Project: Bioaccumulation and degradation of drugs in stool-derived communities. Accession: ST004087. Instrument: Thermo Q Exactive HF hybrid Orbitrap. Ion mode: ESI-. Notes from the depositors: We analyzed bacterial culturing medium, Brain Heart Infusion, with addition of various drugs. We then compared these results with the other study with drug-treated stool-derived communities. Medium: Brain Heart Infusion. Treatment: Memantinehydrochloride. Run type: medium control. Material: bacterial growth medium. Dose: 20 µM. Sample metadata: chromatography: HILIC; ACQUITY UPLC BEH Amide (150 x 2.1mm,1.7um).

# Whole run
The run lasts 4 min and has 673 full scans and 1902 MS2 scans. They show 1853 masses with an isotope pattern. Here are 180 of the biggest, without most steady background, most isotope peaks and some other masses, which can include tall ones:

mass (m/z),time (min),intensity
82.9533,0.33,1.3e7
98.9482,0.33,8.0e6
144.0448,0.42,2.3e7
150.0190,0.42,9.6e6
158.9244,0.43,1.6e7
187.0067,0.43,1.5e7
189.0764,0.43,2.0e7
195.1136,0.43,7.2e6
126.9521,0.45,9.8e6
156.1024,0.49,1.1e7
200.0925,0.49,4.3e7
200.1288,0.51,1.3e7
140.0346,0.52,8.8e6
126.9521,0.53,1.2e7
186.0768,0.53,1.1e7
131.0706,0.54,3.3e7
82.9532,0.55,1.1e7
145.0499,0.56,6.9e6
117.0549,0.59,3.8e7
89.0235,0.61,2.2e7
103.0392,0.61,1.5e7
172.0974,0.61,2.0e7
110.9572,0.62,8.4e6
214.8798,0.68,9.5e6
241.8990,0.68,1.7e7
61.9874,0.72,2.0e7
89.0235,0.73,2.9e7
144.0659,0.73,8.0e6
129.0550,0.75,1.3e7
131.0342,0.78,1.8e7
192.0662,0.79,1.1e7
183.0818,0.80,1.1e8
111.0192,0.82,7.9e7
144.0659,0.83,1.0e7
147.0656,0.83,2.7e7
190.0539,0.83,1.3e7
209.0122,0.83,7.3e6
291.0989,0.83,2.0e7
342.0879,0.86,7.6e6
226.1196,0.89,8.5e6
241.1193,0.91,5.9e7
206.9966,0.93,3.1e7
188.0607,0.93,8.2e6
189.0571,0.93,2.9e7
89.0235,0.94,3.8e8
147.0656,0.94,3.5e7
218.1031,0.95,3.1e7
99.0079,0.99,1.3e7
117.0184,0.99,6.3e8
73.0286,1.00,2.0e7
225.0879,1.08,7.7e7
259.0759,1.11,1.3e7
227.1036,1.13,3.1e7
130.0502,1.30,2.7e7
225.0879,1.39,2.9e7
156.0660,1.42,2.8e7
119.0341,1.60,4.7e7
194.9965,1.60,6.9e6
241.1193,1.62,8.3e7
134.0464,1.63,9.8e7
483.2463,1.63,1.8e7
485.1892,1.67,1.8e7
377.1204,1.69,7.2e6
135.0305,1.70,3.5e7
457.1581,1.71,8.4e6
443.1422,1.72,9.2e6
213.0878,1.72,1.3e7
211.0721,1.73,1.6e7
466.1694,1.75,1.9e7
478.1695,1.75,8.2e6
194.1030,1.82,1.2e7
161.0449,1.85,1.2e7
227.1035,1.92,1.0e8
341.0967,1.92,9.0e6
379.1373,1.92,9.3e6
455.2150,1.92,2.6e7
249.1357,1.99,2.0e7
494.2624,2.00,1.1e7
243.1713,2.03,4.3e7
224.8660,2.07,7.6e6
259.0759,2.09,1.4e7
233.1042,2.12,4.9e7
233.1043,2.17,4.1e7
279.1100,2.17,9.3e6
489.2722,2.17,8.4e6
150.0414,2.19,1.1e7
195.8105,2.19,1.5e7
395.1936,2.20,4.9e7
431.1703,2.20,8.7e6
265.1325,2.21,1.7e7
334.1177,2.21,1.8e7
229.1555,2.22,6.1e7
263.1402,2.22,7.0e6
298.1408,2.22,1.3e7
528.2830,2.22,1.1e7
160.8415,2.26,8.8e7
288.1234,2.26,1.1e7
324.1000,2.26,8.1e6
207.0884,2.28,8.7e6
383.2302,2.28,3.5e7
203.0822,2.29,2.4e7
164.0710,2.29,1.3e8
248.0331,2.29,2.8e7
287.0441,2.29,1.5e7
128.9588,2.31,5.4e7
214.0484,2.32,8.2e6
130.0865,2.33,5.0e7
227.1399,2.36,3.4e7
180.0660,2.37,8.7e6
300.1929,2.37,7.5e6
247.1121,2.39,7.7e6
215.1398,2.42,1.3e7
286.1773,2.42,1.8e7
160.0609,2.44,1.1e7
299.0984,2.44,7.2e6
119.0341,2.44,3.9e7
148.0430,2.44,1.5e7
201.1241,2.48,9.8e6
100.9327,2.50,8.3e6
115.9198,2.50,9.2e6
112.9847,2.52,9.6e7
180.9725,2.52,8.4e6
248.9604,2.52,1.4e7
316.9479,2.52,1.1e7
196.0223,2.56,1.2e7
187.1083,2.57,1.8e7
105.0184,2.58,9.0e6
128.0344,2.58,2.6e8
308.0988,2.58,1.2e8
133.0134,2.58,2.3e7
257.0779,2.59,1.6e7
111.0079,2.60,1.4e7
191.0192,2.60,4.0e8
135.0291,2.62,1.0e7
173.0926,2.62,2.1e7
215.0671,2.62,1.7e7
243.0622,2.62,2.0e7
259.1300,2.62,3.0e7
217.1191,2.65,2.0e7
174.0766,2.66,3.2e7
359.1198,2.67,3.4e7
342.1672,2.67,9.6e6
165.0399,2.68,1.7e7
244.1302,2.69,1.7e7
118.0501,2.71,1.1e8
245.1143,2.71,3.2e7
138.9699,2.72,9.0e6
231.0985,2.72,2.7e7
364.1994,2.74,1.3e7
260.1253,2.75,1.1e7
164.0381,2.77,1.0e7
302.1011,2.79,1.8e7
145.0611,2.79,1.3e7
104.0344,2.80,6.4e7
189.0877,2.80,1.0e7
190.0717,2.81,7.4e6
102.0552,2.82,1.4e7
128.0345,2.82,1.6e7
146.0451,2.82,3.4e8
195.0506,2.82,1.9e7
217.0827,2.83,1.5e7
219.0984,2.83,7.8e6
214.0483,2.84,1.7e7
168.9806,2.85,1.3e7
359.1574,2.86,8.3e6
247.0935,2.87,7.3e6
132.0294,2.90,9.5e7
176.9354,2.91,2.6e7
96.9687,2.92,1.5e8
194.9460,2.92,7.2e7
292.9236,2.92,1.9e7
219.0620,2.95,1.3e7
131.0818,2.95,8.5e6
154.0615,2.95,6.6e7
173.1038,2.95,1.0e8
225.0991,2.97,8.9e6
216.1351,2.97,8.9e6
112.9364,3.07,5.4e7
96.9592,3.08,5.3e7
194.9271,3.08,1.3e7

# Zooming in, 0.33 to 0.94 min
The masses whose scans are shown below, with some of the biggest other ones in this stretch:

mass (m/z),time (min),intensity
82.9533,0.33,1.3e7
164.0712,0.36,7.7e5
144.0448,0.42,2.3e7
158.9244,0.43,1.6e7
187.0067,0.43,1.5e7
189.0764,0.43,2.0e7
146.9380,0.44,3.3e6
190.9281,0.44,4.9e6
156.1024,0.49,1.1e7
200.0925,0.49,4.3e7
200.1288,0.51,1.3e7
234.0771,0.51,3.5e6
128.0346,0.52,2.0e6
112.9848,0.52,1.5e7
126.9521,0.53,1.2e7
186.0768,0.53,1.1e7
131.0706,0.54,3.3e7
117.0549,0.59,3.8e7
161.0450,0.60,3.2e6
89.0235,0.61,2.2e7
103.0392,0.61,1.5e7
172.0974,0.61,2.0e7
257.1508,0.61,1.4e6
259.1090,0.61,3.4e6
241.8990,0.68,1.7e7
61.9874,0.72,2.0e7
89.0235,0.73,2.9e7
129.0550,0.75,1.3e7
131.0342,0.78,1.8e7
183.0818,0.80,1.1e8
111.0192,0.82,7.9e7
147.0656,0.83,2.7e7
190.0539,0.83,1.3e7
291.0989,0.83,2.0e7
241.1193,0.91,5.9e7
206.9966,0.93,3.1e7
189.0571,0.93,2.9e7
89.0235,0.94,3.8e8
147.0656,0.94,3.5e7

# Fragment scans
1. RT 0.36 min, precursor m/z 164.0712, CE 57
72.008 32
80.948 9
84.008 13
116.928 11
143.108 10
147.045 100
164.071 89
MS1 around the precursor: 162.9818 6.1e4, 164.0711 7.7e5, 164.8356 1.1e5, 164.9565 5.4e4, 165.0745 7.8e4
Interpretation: [M-H]- of C9H11NO2: Phenylalanine, NC(Cc1ccccc1)C(=O)O, or an isomer much like it. Class: Carboxylic acids and derivatives.
Ranked candidates for C9H11NO2 [M-H]-:
Phenylalanine, NC(Cc1ccccc1)C(=O)O, p=49%
other, p=51%
Peaks:
72.008 C2H2NO2- (loss of C7H8)
84.008 C3H2NO2- (loss of C6H8)
147.045 C9H7O2- (loss of NH3)
164.071 C9H10NO2- (precursor)

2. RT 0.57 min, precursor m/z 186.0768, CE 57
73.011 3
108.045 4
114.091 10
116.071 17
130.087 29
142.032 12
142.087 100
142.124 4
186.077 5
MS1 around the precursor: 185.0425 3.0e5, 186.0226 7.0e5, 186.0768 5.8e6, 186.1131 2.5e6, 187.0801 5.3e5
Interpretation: Likely formula C8H13NO4 ([M-H]-, ion C8H12NO4-).
Ranked candidates for C8H13NO4 [M-H]-:
3-methyl-2-(2-oxopropanoylamino)butanoic acid, CC(=O)C(=O)NC(C(=O)O)C(C)C, p=13%
CCC(C)C(NC(=O)C=O)C(=O)O (in silico), p=6%
CC(C)CC(NC(=O)C=O)C(=O)O (in silico), p=4%
CC(C)C(=O)C(=O)NC(C)C(=O)O (in silico), p=3%
other, p=74%
Peaks:
114.091 C6H12NO- (loss of C2O3)
116.071 C5H10NO2- (loss of C3H2O2)
130.087 C6H12NO2- (loss of C2O2)
142.087 C7H12NO2- (loss of CO2)
186.077 C8H12NO4- (precursor)

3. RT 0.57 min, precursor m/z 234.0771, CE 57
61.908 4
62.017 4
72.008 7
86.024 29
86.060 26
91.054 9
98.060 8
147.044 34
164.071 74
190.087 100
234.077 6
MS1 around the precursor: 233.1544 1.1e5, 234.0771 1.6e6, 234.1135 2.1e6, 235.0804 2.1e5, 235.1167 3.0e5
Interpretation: Likely formula C12H13NO4 ([M-H]-, ion C12H12NO4-). Class: Carboxylic acids and derivatives.
Ranked candidates for C12H13NO4 [M-H]-:
2-(2-oxopropanoylamino)-3-phenylpropanoic acid, CC(=O)C(=O)NC(Cc1ccccc1)C(=O)O, p=29%
2-[[(2S)-oxirane-2-carbonyl]amino]-3-phenylpropanoic acid, O=C(O)C(Cc1ccccc1)NC(=O)C1CO1, p=5%
2-(2-carboxyethylideneamino)-3-phenylpropanoic acid, O=C(O)CC=NC(Cc1ccccc1)C(=O)O, p=4%
other, p=62%
Peaks:
72.008 C2H2NO2-
86.024 C3H4NO2-
86.060 C4H8NO-
91.054 C7H7-
98.060 C5H8NO-
147.044 C9H7O2- (loss of C3H5NO2)
164.071 C9H10NO2- (loss of C3H2O2)
190.087 C11H12NO2- (loss of CO2)
234.077 C12H12NO4- (precursor)

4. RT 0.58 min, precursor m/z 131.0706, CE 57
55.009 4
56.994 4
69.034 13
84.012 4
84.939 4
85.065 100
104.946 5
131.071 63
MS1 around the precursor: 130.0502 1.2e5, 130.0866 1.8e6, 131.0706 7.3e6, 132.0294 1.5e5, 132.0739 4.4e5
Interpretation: Composition C6H11O3-; not identified further.
Peaks:
69.034 C4H5O- (loss of C2H6O2)
85.065 C5H9O- (loss of CH2O2)
131.071 C6H11O3- (precursor)

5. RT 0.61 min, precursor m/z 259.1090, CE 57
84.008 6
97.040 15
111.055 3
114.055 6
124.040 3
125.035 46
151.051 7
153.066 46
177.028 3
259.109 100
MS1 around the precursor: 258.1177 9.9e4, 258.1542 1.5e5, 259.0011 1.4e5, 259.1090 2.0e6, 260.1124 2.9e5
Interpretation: Level 2: cyclo(tyrosyl-prolyl) | C14H16N2O3 | [M-H]- | C1(=O)C(Cc2ccc(O)cc2)N=C(O)C2CCCN12.
Peaks:
84.008 C3H2NO2-
97.040 C4H5N2O-
124.040 C6H6NO2-
125.035 C5H5N2O2-
153.066 C7H9N2O2-
259.109 C14H15N2O3- (precursor)

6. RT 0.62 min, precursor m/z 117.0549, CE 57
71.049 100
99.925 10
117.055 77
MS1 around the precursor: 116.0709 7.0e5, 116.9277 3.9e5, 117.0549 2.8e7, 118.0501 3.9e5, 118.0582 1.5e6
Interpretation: Composition C5H9O3-; not identified further.
Peaks:
71.049 C4H7O- (loss of CH2O2)
117.055 C5H9O3- (precursor)

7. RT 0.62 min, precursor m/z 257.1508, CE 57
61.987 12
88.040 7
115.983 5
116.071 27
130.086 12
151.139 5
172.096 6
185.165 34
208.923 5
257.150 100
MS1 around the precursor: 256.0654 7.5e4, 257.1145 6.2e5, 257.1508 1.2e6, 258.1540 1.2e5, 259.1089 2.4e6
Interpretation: Composition C12H21N2O4-; not identified further.
Peaks:
88.040 C3H6NO2-
116.071 C5H10NO2-
130.086 C6H12NO2-
172.096 C8H14NO3- (loss of C4H7NO)
185.165 C10H21N2O- (loss of C2O3)
257.150 C12H21N2O4- (precursor)

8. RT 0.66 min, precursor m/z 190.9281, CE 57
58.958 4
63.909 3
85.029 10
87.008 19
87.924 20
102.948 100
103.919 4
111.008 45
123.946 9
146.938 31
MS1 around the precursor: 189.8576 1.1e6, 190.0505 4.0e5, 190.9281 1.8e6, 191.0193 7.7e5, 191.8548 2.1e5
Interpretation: Likely inorganic or metal-containing ion.

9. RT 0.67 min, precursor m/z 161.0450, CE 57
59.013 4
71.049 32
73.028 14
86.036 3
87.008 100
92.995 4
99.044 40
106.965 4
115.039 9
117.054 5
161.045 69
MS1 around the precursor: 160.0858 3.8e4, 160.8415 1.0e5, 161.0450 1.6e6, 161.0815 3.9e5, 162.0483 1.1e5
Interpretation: Composition C6H9O5-; not identified further.
Peaks:
71.049 C4H7O- (loss of C2H2O4)
73.028 C3H5O2- (loss of C3H4O3)
87.008 C3H3O3- (loss of C3H6O2)
99.044 C5H7O2- (loss of CH2O3)
115.039 C5H7O3- (loss of CH2O2)
117.054 C5H9O3- (loss of CO2)
161.045 C6H9O5- (precursor)

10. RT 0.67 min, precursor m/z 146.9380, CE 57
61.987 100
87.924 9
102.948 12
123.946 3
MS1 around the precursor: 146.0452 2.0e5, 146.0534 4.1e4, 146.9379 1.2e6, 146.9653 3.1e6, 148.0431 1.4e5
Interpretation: Likely inorganic or metal-containing ion. A better scan would help confirm this. The spectrum may be mixed.

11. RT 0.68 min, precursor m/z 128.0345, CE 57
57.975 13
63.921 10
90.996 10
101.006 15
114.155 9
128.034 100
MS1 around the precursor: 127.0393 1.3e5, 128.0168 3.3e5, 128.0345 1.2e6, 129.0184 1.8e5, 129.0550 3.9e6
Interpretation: Best ion formula, uncertain: C5H6NO3-. Possibly formed in the source.

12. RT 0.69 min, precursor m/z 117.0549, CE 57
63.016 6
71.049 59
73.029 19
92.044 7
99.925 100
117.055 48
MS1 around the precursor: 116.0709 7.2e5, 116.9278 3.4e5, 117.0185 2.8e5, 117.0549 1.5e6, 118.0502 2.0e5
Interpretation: Composition C5H9O3-; not identified further.

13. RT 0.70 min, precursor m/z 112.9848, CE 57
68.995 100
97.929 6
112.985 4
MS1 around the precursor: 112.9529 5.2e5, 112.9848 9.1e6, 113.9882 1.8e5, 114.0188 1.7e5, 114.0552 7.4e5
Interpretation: Likely Trifluoroacetic acid, O=C(O)C(F)(F)F (C2HF3O2, [M-H]-).
Ranked candidates for C2HF3O2 [M-H]-:
Trifluoroacetic acid, O=C(O)C(F)(F)F, p=82%
other, p=18%
Peaks:
68.995 CF3- (loss of CO2)
112.985 C2F3O2- (precursor)

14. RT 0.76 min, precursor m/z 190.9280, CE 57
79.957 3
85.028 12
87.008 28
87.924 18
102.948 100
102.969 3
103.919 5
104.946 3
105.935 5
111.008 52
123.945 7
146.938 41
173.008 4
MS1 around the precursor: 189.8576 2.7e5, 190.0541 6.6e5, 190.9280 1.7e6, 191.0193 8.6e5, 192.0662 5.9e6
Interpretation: Likely inorganic or metal-containing ion.

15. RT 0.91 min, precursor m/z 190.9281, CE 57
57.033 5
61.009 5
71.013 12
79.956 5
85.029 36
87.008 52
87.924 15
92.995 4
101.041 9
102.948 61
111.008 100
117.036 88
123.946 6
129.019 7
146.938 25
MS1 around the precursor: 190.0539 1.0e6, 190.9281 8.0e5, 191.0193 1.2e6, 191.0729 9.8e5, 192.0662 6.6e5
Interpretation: Likely inorganic or metal-containing ion. The spectrum may be mixed.

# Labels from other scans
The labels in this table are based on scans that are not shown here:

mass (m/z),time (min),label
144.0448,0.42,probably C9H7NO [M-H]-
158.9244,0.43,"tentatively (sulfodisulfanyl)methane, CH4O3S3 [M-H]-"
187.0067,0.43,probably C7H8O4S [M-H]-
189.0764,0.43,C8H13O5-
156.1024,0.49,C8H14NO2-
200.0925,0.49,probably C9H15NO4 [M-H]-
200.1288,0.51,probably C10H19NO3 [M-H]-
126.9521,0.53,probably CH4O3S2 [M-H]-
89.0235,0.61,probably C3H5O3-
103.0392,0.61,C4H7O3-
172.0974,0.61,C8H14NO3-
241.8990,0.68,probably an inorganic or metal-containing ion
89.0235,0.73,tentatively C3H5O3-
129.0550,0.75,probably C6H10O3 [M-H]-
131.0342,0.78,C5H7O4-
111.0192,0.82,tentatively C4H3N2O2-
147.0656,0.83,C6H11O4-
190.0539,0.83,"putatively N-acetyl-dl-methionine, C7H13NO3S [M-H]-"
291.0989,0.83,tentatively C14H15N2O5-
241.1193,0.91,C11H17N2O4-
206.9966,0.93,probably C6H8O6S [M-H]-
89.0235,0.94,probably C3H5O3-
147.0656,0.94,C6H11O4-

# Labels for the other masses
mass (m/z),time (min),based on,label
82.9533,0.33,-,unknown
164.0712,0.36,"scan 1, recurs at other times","Phenylalanine or an isomer, C9H11NO2 [M-H]- (perhaps background, or a peak's tail)"
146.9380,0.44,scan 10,probably an inorganic or metal-containing ion
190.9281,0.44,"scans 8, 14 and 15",probably an inorganic or metal-containing ion
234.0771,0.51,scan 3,probably C12H13NO4 [M-H]-
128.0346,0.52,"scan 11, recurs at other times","tentatively C5H6NO3- (perhaps background, or a peak's tail)"
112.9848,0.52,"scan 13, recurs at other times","likely Trifluoroacetic acid, C2HF3O2 [M-H]-, usually a lab contaminant (perhaps background, or a peak's tail)"
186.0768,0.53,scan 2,probably C8H13NO4 [M-H]-
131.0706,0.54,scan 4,C6H11O3-
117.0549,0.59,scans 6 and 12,C5H9O3-
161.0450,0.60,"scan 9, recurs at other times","C6H9O5- (perhaps background, or a peak's tail)"
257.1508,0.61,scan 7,C12H21N2O4-
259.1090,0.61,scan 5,"putatively cyclo(tyrosyl-prolyl), C14H16N2O3 [M-H]-"
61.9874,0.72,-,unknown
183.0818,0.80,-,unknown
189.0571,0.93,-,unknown